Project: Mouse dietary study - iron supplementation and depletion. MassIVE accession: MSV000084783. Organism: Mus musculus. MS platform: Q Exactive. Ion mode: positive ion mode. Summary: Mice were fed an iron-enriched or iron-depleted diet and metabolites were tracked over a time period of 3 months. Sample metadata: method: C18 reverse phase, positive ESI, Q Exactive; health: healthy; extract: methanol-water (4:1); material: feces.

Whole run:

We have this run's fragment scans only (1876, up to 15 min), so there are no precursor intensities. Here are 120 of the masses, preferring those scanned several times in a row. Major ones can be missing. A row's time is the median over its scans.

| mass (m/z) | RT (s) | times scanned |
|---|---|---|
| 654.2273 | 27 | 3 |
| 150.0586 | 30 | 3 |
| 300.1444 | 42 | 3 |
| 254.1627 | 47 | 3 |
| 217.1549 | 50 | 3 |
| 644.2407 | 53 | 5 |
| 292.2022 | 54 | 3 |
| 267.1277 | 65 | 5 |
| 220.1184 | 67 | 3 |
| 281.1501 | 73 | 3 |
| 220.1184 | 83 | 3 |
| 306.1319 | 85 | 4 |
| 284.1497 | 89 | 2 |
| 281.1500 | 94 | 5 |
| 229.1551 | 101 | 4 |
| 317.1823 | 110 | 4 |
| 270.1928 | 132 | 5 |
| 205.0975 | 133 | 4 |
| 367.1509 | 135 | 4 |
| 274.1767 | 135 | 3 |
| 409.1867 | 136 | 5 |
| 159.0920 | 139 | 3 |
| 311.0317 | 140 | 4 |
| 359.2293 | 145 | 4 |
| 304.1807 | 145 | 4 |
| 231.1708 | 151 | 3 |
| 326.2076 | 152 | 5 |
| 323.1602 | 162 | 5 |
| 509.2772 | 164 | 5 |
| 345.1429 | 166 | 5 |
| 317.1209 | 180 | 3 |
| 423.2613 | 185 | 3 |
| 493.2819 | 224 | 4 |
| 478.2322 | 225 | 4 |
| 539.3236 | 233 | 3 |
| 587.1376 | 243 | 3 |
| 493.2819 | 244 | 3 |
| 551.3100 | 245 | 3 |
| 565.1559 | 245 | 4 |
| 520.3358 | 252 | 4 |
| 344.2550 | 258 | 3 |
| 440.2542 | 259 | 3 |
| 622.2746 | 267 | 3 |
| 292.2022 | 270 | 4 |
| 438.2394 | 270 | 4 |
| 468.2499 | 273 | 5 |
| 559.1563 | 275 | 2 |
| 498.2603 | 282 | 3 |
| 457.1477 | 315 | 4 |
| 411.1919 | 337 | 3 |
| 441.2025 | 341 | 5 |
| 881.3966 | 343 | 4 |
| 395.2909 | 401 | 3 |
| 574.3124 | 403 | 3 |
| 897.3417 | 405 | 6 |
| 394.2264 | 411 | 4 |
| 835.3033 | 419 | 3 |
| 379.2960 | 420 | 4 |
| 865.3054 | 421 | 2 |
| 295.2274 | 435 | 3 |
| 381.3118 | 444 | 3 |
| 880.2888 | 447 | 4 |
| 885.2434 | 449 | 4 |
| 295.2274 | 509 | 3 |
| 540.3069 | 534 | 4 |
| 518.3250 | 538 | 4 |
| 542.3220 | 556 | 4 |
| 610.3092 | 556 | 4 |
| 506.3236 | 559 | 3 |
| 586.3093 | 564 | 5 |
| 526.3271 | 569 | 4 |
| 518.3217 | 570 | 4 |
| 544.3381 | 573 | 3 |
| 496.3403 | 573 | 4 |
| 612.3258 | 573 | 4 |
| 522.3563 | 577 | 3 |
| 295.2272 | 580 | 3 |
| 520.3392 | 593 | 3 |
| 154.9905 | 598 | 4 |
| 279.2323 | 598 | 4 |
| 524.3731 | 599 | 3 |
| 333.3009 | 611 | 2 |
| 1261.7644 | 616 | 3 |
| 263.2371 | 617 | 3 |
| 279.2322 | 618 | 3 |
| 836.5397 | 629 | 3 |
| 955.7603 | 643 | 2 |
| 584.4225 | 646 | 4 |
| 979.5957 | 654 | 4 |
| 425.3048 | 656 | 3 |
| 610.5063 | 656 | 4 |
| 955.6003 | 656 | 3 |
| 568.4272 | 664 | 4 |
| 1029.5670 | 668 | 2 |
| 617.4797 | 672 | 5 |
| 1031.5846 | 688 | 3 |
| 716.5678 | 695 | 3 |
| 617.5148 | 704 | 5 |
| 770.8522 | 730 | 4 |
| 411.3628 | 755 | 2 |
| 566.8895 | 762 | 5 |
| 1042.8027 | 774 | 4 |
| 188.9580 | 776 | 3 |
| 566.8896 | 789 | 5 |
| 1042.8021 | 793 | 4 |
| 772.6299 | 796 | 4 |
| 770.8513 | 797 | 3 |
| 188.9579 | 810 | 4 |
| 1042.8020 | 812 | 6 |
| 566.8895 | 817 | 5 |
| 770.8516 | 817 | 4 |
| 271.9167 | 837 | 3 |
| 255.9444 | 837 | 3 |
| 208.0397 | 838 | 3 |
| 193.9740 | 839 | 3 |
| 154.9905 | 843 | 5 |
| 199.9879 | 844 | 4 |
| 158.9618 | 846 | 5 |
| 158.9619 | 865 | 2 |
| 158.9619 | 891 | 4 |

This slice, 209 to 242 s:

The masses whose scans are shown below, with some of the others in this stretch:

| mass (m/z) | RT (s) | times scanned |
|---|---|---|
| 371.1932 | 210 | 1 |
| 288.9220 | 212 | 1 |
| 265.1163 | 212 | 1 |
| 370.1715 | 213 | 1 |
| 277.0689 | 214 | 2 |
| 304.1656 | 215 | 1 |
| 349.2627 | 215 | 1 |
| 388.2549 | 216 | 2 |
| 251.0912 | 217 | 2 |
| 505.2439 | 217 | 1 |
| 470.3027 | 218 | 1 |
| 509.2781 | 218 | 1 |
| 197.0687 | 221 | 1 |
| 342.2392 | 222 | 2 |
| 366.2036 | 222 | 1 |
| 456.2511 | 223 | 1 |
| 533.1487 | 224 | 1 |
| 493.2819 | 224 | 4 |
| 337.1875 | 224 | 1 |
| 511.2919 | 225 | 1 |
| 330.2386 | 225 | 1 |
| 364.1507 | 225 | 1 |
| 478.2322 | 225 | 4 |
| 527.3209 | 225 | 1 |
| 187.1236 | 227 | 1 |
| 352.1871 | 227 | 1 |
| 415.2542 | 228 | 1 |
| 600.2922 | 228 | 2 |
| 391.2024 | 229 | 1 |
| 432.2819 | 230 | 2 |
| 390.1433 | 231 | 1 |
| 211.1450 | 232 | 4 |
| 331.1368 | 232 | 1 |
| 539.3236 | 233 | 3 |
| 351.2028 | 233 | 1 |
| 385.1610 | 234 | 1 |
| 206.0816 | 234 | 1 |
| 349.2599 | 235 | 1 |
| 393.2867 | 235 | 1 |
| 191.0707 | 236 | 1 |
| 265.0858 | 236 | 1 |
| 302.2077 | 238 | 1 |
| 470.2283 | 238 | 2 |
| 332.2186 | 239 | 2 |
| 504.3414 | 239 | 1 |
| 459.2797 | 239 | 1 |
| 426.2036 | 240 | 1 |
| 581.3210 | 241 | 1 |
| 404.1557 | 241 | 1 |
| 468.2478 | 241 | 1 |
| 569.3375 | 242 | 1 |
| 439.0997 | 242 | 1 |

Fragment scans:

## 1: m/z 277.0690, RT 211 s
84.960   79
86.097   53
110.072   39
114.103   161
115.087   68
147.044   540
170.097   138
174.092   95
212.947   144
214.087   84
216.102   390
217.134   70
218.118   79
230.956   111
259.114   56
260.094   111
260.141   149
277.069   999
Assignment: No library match. No confident formula. Small ions: 115.087 C5H11N2O+, 114.103 C5H12N3+, 110.072 C5H8N3+, 86.097 C5H12N+.

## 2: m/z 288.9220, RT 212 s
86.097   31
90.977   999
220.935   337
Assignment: Reads as inorganic or metal-containing ion.

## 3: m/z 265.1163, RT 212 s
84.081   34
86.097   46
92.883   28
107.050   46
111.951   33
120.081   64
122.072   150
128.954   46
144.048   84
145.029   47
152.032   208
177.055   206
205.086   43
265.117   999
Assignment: Tentative composition C11H18N2NaO4+.
Fragment ions: 84.081: C5H10N+; 86.097: C5H12N+; 107.050: C7H7O+; 120.081: C8H10N+; 145.029: C9H5O2+; 152.032: C5H7NNaO3+; 177.055: C10H9O3+; 265.117: precursor

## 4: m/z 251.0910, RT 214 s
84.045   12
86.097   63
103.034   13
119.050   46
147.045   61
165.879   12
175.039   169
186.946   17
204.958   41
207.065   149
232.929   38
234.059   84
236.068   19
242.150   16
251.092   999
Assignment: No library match. No confident formula. Mass differences fit C5H8O4 to 119.050. Small ions: 86.097 C5H12N+.

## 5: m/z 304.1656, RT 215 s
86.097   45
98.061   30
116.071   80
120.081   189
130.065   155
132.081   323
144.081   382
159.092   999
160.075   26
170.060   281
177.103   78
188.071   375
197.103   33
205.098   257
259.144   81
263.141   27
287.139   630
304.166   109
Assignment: [M+H]+ of C16H21N3O3; probably tryptophylvaline, CC(C)C(NC(=O)C(N)Cc1c[nH]c2ccccc12)C(=O)O or a near isomer. Class: Carboxylic acids and derivatives.
Fragment ions: 86.097: C5H12N+; 116.071: C5H10NO2+; 120.081: C8H10N+; 130.065: C9H8N+; 132.081: C9H10N+; 144.081: C10H10N+; 159.092: C10H11N2+; 170.060: C11H8NO+; 177.103: C10H13N2O+; 188.071: C11H10NO2+; 205.098: C11H13N2O2+ (loss of C5H9NO); 287.139: C16H19N2O3+ (loss of NH3); 304.166: precursor

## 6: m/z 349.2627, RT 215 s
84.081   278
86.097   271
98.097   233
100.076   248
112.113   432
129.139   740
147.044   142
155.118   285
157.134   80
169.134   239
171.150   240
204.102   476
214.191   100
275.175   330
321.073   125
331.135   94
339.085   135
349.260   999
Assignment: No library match. No confident formula. Small ions: 157.134 C8H17N2O+, 129.139 C7H17N2+, 112.113 C7H14N+, 100.076 C5H10NO+, 98.097 C6H12N+, 86.097 C5H12N+, 84.081 C5H10N+.

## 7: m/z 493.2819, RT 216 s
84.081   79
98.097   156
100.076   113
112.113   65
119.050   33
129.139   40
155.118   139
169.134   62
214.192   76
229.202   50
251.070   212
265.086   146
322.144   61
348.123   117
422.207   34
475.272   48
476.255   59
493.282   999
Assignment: Tentatively O=C1C2c3cc(ccc3OC2c2ccc(O)cc2)C2CC(O)=NCCCN1CCCCNCCCN2 or a related isomer (C28H36N4O4, [M+H]+).
Fragment ions: 84.081: C5H10N+; 98.097: C6H12N+; 100.076: C5H10NO+; 112.113: C7H14N+; 119.050: C8H7O+; 129.139: C7H17N2+; 155.118: C8H15N2O+; 169.134: C9H17N2O+; 214.192: C11H24N3O+; 229.202: C11H25N4O+; 251.070: C16H11O3+; 265.086: C17H13O3+; 322.144: C20H20NO3+; 475.272: C28H35N4O3+ (loss of H2O); 476.255: C28H34N3O4+ (loss of NH3); 493.282: precursor
Candidates for C28H36N4O4 [M+H]+, with the chance of each: O=C1C2c3cc(ccc3OC2c2ccc(O)cc2)C2CC(O)=NCCCN1CCCCNCCCN2 (0.28); O=C1CC2NCCCNCCCCN(CCCN1)C(=O)C=Cc1ccc(O)c(c1)Oc1ccc2cc1 (0.17); O=C1CC2NCCCCNCCCN(CCCN1)C(=O)C1c3cc2ccc3OC1c1ccc(O)cc1 (0.05); O=C1CC2NCCCNCCCCN(CCCN1)C(=O)C1c3c(cccc32)OC1c1ccc(O)cc1 (0.04); something else (0.46)

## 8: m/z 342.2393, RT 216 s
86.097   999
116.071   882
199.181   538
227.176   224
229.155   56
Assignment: Tentatively Ile-Ile-Pro, CCC(C)C(N)C(=O)NC(C(=O)N1CCCC1C(=O)O)C(C)CC or a related isomer (C17H31N3O4, [M+H]+). Class: Carboxylic acids and derivatives.
Fragment ions: 86.097: C5H12N+; 116.071: C5H10NO2+; 199.181: C11H23N2O+; 227.176: C12H23N2O2+; 229.155: C11H21N2O3+
Candidates for C17H31N3O4 [M+H]+, with the chance of each: Ile-Ile-Pro, CCC(C)C(N)C(=O)NC(C(=O)N1CCCC1C(=O)O)C(C)CC (0.25); Ile-Leu-Pro, CCC(C)C(N)C(=O)NC(CC(C)C)C(=O)N1CCCC1C(=O)O (0.08); Leu-Ile-Pro, CCC(C)C(NC(=O)C(N)CC(C)C)C(=O)N1CCCC1C(=O)O (0.05); Leu-Leu-Pro, CC(C)CC(N)C(=O)NC(CC(C)C)C(=O)N1CCCC1C(=O)O (0.05); something else (0.57)

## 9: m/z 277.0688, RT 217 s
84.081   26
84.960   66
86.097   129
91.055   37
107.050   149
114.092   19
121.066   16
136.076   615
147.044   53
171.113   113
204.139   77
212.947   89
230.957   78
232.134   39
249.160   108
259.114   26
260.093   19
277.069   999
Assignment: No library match. No confident formula. Small ions: 107.050 C7H7O+, 91.055 C7H7+, 86.097 C5H12N+.

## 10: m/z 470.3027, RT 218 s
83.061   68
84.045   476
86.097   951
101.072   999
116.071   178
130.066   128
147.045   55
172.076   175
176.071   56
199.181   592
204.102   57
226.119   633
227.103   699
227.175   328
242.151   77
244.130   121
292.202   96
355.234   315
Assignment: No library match. Ranked ion formulas (unconfirmed): C27H40N3O4+, score 0.12. Small ions: 130.066 C9H8N+, 116.071 C5H10NO2+, 101.072 C4H9N2O+, 86.097 C5H12N+, 84.045 C4H6NO+, 83.061 C4H7N2+.

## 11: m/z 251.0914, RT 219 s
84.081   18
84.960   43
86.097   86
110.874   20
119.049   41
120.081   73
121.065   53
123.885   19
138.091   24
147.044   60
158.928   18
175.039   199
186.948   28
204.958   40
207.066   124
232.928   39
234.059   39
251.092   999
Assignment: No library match. No confident formula. Mass differences fit C5H8O4 to 119.049. Small ions: 121.065 C8H9O+, 120.081 C8H10N+, 86.097 C5H12N+, 84.081 C5H10N+.

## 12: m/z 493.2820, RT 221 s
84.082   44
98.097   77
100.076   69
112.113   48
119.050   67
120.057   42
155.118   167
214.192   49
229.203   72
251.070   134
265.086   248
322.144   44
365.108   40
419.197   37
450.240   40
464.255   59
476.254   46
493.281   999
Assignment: Tentatively O=C1C2c3cc(ccc3OC2c2ccc(O)cc2)C2CC(O)=NCCCN1CCCCNCCCN2 or a related isomer (C28H36N4O4, [M+H]+). Class: 2-arylbenzofuran flavonoids.
Fragment ions: 84.082: C5H10N+; 98.097: C6H12N+; 100.076: C5H10NO+; 112.113: C7H14N+; 119.050: C8H7O+; 120.057: C8H8O+•; 155.118: C8H15N2O+; 214.192: C11H24N3O+; 229.203: C11H25N4O+; 251.070: C16H11O3+; 265.086: C17H13O3+; 419.197: C25H27N2O4+ (loss of C3H10N2); 450.240: C26H32N3O4+ (loss of C2H5N); 464.255: C27H34N3O4+ (loss of CH3N); 476.254: C28H34N3O4+ (loss of NH3); 493.281: precursor
Candidates for C28H36N4O4 [M+H]+, with the chance of each: O=C1C2c3cc(ccc3OC2c2ccc(O)cc2)C2CC(O)=NCCCN1CCCCNCCCN2 (0.35); O=C1CC2NCCCNCCCCN(CCCN1)C(=O)C=Cc1ccc(O)c(c1)Oc1ccc2cc1 (0.12); O=C1CC2NCCCNCCCCN(CCCN1)C(=O)C1c3c(cccc32)OC1c1ccc(O)cc1 (0.11); O=C1CC2NCCCCNCCCN(CCCN1)C(=O)C1c3cc2ccc3OC1c1ccc(O)cc1 (0.06); something else (0.36)

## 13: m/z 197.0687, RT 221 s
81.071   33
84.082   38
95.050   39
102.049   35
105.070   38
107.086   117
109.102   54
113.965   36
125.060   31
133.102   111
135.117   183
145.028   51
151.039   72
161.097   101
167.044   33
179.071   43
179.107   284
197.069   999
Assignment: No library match. No confident formula. Small ions: 105.070 C8H9+, 95.050 C6H7O+, 84.082 C5H10N+.

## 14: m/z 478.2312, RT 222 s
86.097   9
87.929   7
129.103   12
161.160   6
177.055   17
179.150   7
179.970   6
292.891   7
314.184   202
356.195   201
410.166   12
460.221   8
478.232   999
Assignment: Likely formula C25H33N3O5 ([M+Na]+, ion C25H33N3NaO5+).
Fragment ions: 86.097: C5H12N+; 129.103: C6H13N2O+; 177.055: C10H9O3+; 314.184: C16H25N3NaO2+; 356.195: C18H27N3NaO3+; 478.232: precursor

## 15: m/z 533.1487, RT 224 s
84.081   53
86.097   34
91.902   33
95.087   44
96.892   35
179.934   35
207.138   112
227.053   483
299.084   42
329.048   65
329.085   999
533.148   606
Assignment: Likely formula C20H30O15 ([M+Na]+, ion C20H30NaO15+). Class: Carboxylic acids and derivatives.
Fragment ions: 95.087: C7H11+; 207.138: C13H19O2+; 227.053: C8H12NaO6+; 329.048: C11H14NaO10+; 329.085: C12H18NaO9+; 533.148: precursor
Candidates for C20H30O15 [M+Na]+, with the chance of each: CC(=O)OCC1OC(OC2(COC(C)=O)OC(CO)C(O)C2O)C(OC(C)=O)C(O)C1OC(C)=O (0.11); CC(=O)OCC1OC(OC2(COC(C)=O)OC(CO)C(O)C2O)C(OC(C)=O)C(OC(C)=O)C1O (0.11); something else (0.78)

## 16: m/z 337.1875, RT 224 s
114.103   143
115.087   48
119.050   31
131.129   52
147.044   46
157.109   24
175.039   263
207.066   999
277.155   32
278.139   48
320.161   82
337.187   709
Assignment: Tentatively Sinapoylagmatine, COc1cc(C=CC(=O)NCCCCN=C(N)N)cc(OC)c1O (C16H24N4O4, [M+H]+). Class: Cinnamic acids and derivatives.
Fragment ions: 114.103: C5H12N3+; 115.087: C5H11N2O+; 131.129: C5H15N4+; 147.044: C9H7O2+; 175.039: C10H7O3+; 207.066: C11H11O4+; 278.139: C15H20NO4+ (loss of CH5N3); 320.161: C16H22N3O4+ (loss of NH3); 337.187: precursor
Candidates for C16H24N4O4 [M+H]+, with the chance of each: Sinapoylagmatine, COc1cc(C=CC(=O)NCCCCN=C(N)N)cc(OC)c1O (0.64); something else (0.36)

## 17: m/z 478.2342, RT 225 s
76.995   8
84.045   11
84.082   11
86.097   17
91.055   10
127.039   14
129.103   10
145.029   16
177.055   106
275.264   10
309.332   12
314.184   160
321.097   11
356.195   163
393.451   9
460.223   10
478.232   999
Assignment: Tentative composition C25H33N3NaO5+. This scan alone may not settle the call.
Fragment ions: 84.045: C4H6NO+; 84.082: C5H10N+; 86.097: C5H12N+; 91.055: C7H7+; 127.039: C6H7O3+; 129.103: C6H13N2O+; 145.029: C9H5O2+; 177.055: C10H9O3+; 314.184: C16H25N3NaO2+; 356.195: C18H27N3NaO3+; 460.223: C25H31N3NaO4+ (loss of H2O); 478.232: precursor

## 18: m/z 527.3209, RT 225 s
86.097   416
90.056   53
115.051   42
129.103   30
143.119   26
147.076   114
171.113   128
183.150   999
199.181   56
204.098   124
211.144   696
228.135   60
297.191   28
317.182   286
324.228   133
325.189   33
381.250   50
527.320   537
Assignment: Tentatively CC(C)CC(NC(=O)CNC(=O)C(CC(C)C)NC(=O)C1CCCN1)C(=O)NCC(=O)NC(C)C(=O)O or a related isomer (C24H42N6O7, [M+H]+).
Fragment ions: 86.097: C5H12N+; 90.056: C3H8NO2+; 115.051: C4H7N2O2+; 147.076: C5H11N2O3+; 171.113: C8H15N2O2+; 183.150: C10H19N2O+; 199.181: C11H23N2O+; 204.098: C7H14N3O4+; 211.144: C11H19N2O2+; 228.135: C10H18N3O3+; 317.182: C13H25N4O5+; 381.250: C19H33N4O4+; 527.320: precursor

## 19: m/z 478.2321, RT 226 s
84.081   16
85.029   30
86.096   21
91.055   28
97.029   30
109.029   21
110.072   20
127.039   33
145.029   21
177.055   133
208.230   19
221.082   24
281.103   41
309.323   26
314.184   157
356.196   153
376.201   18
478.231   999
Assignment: The ion is C25H33N3NaO5+. This scan alone may not settle the call.
Fragment ions: 84.081: C5H10N+; 85.029: C4H5O2+; 86.096: C5H12N+; 91.055: C7H7+; 97.029: C5H5O2+; 109.029: C6H5O2+; 110.072: C5H8N3+; 127.039: C6H7O3+; 145.029: C9H5O2+; 177.055: C10H9O3+; 221.082: C12H13O4+; 281.103: C15H16NNaO3+•; 314.184: C16H25N3NaO2+; 356.196: C18H27N3NaO3+; 376.201: C21H27N3NaO2+; 478.231: precursor

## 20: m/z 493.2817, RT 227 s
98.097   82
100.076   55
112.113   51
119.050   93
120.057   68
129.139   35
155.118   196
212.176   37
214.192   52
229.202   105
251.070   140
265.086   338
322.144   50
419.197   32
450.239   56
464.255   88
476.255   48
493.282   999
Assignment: Tentatively O=C1C2c3cc(ccc3OC2c2ccc(O)cc2)C2CC(O)=NCCCN1CCCCNCCCN2 or a related isomer (C28H36N4O4, [M+H]+). Class: 2-arylbenzofuran flavonoids.
Fragment ions: 98.097: C6H12N+; 100.076: C5H10NO+; 112.113: C7H14N+; 119.050: C8H7O+; 120.057: C8H8O+•; 129.139: C7H17N2+; 155.118: C8H15N2O+; 212.176: C11H22N3O+; 214.192: C11H24N3O+; 229.202: C11H25N4O+; 251.070: C16H11O3+; 265.086: C17H13O3+; 322.144: C20H20NO3+; 419.197: C25H27N2O4+ (loss of C3H10N2); 450.239: C26H32N3O4+ (loss of C2H5N); 464.255: C27H34N3O4+ (loss of CH3N); 476.255: C28H34N3O4+ (loss of NH3); 493.282: precursor
Candidates for C28H36N4O4 [M+H]+, with the chance of each: O=C1C2c3cc(ccc3OC2c2ccc(O)cc2)C2CC(O)=NCCCN1CCCCNCCCN2 (0.35); O=C1CC2NCCCNCCCCN(CCCN1)C(=O)C=Cc1ccc(O)c(c1)Oc1ccc2cc1 (0.12); O=C1CC2NCCCNCCCCN(CCCN1)C(=O)C1c3c(cccc32)OC1c1ccc(O)cc1 (0.11); O=C1CC2NCCCCNCCCN(CCCN1)C(=O)C1c3cc2ccc3OC1c1ccc(O)cc1 (0.06); something else (0.36)

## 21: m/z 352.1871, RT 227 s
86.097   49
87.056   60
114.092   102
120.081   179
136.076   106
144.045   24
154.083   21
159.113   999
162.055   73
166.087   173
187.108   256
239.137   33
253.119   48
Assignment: Likely formula C17H25N3O5 ([M+H]+, ion C17H26N3O5+). Class: Polypeptides.
Fragment ions: 86.097: C5H12N+; 87.056: C3H7N2O+; 114.092: C6H12NO+; 120.081: C8H10N+; 136.076: C8H10NO+; 159.113: C7H15N2O2+; 162.055: C9H8NO2+; 166.087: C9H12NO2+; 187.108: C8H15N2O3+; 253.119: C12H17N2O4+ (loss of C5H9NO)
Candidates for C17H25N3O5 [M+H]+, with the chance of each: Ser-Val-Phe, CC(C)C(NC(=O)C(N)CO)C(=O)NC(Cc1ccccc1)C(=O)O (0.24); Val-Ser-Phe, CC(C)C(N)C(=O)NC(CO)C(=O)NC(Cc1ccccc1)C(=O)O (0.04); something else (0.72)

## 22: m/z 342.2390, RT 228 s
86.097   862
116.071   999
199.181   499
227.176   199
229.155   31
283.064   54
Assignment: Tentatively Ile-Ile-Pro, CCC(C)C(N)C(=O)NC(C(=O)N1CCCC1C(=O)O)C(C)CC or a related isomer (C17H31N3O4, [M+H]+). Class: Carboxylic acids and derivatives.
Fragment ions: 86.097: C5H12N+; 116.071: C5H10NO2+; 199.181: C11H23N2O+; 227.176: C12H23N2O2+
Candidates for C17H31N3O4 [M+H]+, with the chance of each: Ile-Ile-Pro, CCC(C)C(N)C(=O)NC(C(=O)N1CCCC1C(=O)O)C(C)CC (0.25); Ile-Leu-Pro, CCC(C)C(N)C(=O)NC(CC(C)C)C(=O)N1CCCC1C(=O)O (0.08); Leu-Ile-Pro, CCC(C)C(NC(=O)C(N)CC(C)C)C(=O)N1CCCC1C(=O)O (0.05); Leu-Leu-Pro, CC(C)CC(N)C(=O)NC(CC(C)C)C(=O)N1CCCC1C(=O)O (0.05); something else (0.57)

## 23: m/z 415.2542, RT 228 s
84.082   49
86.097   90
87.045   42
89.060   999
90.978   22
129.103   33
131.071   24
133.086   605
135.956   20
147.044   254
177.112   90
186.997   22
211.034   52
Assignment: Likely Nonaethylene glycol, OCCOCCOCCOCCOCCOCCOCCOCCOCCO (C18H38O10, [M+H]+). Class: Organooxygen compounds.
Fragment ions: 87.045: C4H7O2+; 89.060: C4H9O2+ (piece *CCOCCO); 133.086: C6H13O3+ (piece *CCOCCOCCO); 147.044: C9H7O2+; 177.112: C8H17O4+ (piece *CCOCCOCCOCCO)
Candidates for C18H38O10 [M+H]+, with the chance of each: Nonaethylene glycol, OCCOCCOCCOCCOCCOCCOCCOCCOCCO (0.90); something else (0.10)

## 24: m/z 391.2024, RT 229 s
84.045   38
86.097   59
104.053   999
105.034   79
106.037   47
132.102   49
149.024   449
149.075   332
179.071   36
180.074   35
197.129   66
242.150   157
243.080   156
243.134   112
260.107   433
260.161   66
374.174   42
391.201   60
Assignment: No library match. Ranked ion formulas (unconfirmed): C16H31N4O5S+, score 0.23. Small ions: 86.097 C5H12N+.

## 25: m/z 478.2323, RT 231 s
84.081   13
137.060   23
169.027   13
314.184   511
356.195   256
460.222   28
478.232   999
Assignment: Likely formula C25H33N3O5 ([M+Na]+, ion C25H33N3NaO5+).
Fragment ions: 137.060: C8H9O2+; 314.184: C16H25N3NaO2+; 356.195: C18H27N3NaO3+; 460.222: C25H31N3NaO4+ (loss of H2O); 478.232: precursor

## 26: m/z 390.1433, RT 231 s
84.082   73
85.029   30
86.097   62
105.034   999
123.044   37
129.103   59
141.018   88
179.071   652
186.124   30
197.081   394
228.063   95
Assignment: Appears at about the same time as scan 21, and together they fit one molecule, C17H25N3O5, as [M+H]+ there and [M+K]+ here. Tentatively Phe-Val-Ser, CC(C)C(NC(=O)C(N)Cc1ccccc1)C(=O)NC(CO)C(=O)O or a related isomer (C17H25N3O5, [M+K]+). Another ion of the same compound would help confirm this.
Fragment ions: 84.082: C5H10N+; 86.097: C5H12N+; 105.034: C7H5O+; 129.103: C6H13N2O+; 141.018: C6H5O4+; 179.071: C10H11O3+; 197.081: C10H13O4+; 228.063: C8H15KNO4+

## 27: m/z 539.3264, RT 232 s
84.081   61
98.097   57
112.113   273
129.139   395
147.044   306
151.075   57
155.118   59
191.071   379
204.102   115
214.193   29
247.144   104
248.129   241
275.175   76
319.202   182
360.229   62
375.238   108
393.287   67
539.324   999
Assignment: Likely formula C30H42N4O5 ([M+H]+, ion C30H43N4O5+).
Fragment ions: 84.081: C5H10N+; 98.097: C6H12N+; 112.113: C7H14N+; 129.139: C7H17N2+; 147.044: C9H7O2+; 151.075: C9H11O2+; 155.118: C8H15N2O+; 191.071: C11H11O3+; 204.102: C12H14NO2+; 214.193: C11H24N3O+; 247.144: C14H19N2O2+; 248.129: C14H18NO3+; 275.175: C16H23N2O2+; 319.202: C18H27N2O3+; 360.229: C20H30N3O3+; 393.287: C21H37N4O3+; 539.324: precursor
Candidates for C30H42N4O5 [M+H]+, with the chance of each: COc1ccc(C=CC(=O)N2CCCCNCCCNC(c3ccc(O)cc3)CC(=O)NCCC2)cc1OC (in silico) (0.11); something else (0.89)

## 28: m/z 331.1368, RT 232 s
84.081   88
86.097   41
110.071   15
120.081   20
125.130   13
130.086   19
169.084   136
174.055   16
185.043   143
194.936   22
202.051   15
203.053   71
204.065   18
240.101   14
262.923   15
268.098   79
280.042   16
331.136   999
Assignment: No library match. No confident formula. Mass differences fit C6H10O5 to 169.084. Small ions: 120.081 C8H10N+, 110.071 C5H8N3+, 86.097 C5H12N+, 84.081 C5H10N+.

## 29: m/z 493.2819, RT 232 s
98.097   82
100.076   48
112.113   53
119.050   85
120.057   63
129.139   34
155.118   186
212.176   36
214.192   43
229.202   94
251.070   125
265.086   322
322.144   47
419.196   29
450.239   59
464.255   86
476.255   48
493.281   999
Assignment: Tentatively O=C1C2c3cc(ccc3OC2c2ccc(O)cc2)C2CC(O)=NCCCN1CCCCNCCCN2 or a related isomer (C28H36N4O4, [M+H]+). Class: 2-arylbenzofuran flavonoids.
Fragment ions: 98.097: C6H12N+; 100.076: C5H10NO+; 112.113: C7H14N+; 119.050: C8H7O+; 120.057: C8H8O+•; 129.139: C7H17N2+; 155.118: C8H15N2O+; 212.176: C11H22N3O+; 214.192: C11H24N3O+; 229.202: C11H25N4O+; 251.070: C16H11O3+; 265.086: C17H13O3+; 322.144: C20H20NO3+; 419.196: C25H27N2O4+ (loss of C3H10N2); 450.239: C26H32N3O4+ (loss of C2H5N); 464.255: C27H34N3O4+ (loss of CH3N); 476.255: C28H34N3O4+ (loss of NH3); 493.281: precursor
Candidates for C28H36N4O4 [M+H]+, with the chance of each: O=C1C2c3cc(ccc3OC2c2ccc(O)cc2)C2CC(O)=NCCCN1CCCCNCCCN2 (0.35); O=C1CC2NCCCNCCCCN(CCCN1)C(=O)C=Cc1ccc(O)c(c1)Oc1ccc2cc1 (0.12); O=C1CC2NCCCNCCCCN(CCCN1)C(=O)C1c3c(cccc32)OC1c1ccc(O)cc1 (0.11); O=C1CC2NCCCCNCCCN(CCCN1)C(=O)C1c3cc2ccc3OC1c1ccc(O)cc1 (0.06); something else (0.36)

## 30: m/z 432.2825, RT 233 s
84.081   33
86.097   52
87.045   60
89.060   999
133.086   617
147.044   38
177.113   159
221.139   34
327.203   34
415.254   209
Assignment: Appears at about the same time as scan 23, and the two masses fit one molecule, C18H38O10, as [M+H]+ there and [M+NH4]+ here. Likely Nonaethylene glycol, OCCOCCOCCOCCOCCOCCOCCOCCOCCO (C18H38O10, [M+NH4]+). Class: Organooxygen compounds.
Fragment ions: 87.045: C4H7O2+; 89.060: C4H9O2+ (piece *CCOCCO); 133.086: C6H13O3+ (piece *CCOCCOCCO); 177.113: C8H17O4+ (piece *CCOCCOCCOCCO); 415.254: C18H39O10+ (loss of NH3)
Candidates for C18H38O10 [M+NH4]+, with the chance of each: Nonaethylene glycol, OCCOCCOCCOCCOCCOCCOCCOCCOCCO (0.88); something else (0.12)

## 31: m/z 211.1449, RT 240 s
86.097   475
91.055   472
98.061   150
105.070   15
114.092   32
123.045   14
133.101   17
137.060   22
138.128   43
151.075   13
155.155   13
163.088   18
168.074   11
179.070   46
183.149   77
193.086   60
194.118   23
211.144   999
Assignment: Tentatively Cyclo(proline-leucine), CC(C)CC1NC(=O)C2CCCN2C1=O or a related isomer (C11H18N2O2, [M+H]+).
Fragment ions: 86.097: C5H12N+; 91.055: C7H7+; 98.061: C5H8NO+; 114.092: C6H12NO+ (loss of C5H7NO); 137.060: C8H9O2+ (loss of C3H10N2); 138.128: C9H16N+ (loss of C2H3NO2); 183.149: C10H19N2O+ (loss of CO); 194.118: C11H16NO2+ (loss of NH3); 211.144: precursor
Candidates for C11H18N2O2 [M+H]+, with the chance of each: Cyclo(proline-leucine), CC(C)CC1NC(=O)C2CCCN2C1=O (0.24); something else (0.76)

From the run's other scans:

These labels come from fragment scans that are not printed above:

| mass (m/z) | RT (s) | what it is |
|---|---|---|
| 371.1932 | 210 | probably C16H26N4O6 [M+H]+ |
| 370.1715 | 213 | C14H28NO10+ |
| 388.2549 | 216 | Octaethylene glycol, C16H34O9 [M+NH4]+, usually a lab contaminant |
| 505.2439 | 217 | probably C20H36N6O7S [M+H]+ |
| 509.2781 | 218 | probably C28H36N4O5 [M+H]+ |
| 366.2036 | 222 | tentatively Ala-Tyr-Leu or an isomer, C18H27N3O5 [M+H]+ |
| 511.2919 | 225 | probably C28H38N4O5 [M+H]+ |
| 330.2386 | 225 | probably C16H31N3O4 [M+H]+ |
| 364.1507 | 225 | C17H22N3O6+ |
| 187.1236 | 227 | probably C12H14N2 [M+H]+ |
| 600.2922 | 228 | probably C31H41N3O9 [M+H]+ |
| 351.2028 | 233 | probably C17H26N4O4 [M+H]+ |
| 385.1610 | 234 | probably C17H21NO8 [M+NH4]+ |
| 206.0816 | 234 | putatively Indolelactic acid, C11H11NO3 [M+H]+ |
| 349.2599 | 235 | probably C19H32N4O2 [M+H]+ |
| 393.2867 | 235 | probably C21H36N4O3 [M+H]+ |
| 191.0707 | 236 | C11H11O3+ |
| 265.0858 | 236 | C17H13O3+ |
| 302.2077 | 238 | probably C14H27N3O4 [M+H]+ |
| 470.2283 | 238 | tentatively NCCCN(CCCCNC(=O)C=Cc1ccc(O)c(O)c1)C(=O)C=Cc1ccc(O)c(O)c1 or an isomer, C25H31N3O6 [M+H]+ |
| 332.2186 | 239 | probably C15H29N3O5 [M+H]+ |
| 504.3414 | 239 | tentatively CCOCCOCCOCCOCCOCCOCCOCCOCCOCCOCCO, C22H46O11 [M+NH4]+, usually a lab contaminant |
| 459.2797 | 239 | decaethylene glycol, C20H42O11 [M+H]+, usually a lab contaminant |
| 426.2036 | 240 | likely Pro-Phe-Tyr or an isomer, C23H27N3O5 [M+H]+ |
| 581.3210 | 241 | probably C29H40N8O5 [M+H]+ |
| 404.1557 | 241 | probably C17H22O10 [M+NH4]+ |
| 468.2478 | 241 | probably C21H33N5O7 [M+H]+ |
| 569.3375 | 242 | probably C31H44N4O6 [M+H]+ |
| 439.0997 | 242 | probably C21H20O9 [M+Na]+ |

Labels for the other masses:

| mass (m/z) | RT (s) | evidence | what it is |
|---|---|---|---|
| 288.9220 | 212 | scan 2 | probably an inorganic or metal-containing ion |
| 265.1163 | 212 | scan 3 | tentatively C11H18N2NaO4+ |
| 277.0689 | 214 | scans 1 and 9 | unknown |
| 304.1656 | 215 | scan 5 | likely tryptophylvaline or an isomer, C16H21N3O3 [M+H]+ |
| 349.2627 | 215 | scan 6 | unknown |
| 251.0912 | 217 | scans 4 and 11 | unknown |
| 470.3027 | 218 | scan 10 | unknown |
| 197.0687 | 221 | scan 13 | unknown |
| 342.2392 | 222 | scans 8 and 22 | tentatively Ile-Ile-Pro or an isomer, C17H31N3O4 [M+H]+ |
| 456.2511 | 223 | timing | probably [M+H]+ of the molecule that gives 478.2322 (C25H33N3O5) |
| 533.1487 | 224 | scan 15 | probably C20H30O15 [M+Na]+ |
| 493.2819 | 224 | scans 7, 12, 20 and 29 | tentatively O=C1C2c3cc(ccc3OC2c2ccc(O)cc2)C2CC(O)=NCCCN1CCCCNCCCN2 or an isomer, C28H36N4O4 [M+H]+ |
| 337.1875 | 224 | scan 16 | tentatively Sinapoylagmatine, C16H24N4O4 [M+H]+ |
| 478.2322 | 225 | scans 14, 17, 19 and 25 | probably C25H33N3O5 [M+Na]+ |
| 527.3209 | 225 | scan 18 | tentatively CC(C)CC(NC(=O)CNC(=O)C(CC(C)C)NC(=O)C1CCCN1)C(=O)NCC(=O)NC(C)C(=O)O or an isomer, C24H42N6O7 [M+H]+ |
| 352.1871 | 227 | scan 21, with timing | probably [M+H]+ of the molecule that gives 390.1433 (tentatively Phe-Val-Ser or an isomer) |
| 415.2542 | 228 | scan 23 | likely Nonaethylene glycol, C18H38O10 [M+H]+, usually a lab contaminant |
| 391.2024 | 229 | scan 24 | unknown |
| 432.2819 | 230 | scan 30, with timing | probably [M+NH4]+ of the molecule that gives 415.2542 (likely Nonaethylene glycol), usually a lab contaminant |
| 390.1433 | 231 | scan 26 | tentatively Phe-Val-Ser or an isomer, C17H25N3O5 [M+K]+ |
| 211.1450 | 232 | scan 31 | tentatively Cyclo(proline-leucine) or an isomer, C11H18N2O2 [M+H]+ |
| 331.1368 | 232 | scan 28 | unknown |
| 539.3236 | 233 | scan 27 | probably C30H42N4O5 [M+H]+ |

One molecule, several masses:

- At 225 s, 2 masses probably come from one molecule, C25H33N3O5: 478.2322 [M+Na]+ and 456.2511 [M+H]+.
- At 228 s, 2 masses probably come from one molecule, likely Nonaethylene glycol (C18H38O10), usually a lab contaminant: 415.2542 [M+H]+ and 432.2819 [M+NH4]+.
- At 231 s, 2 masses probably come from one molecule, tentatively Phe-Val-Ser or an isomer (C17H25N3O5): 390.1433 [M+K]+ and 352.1871 [M+H]+.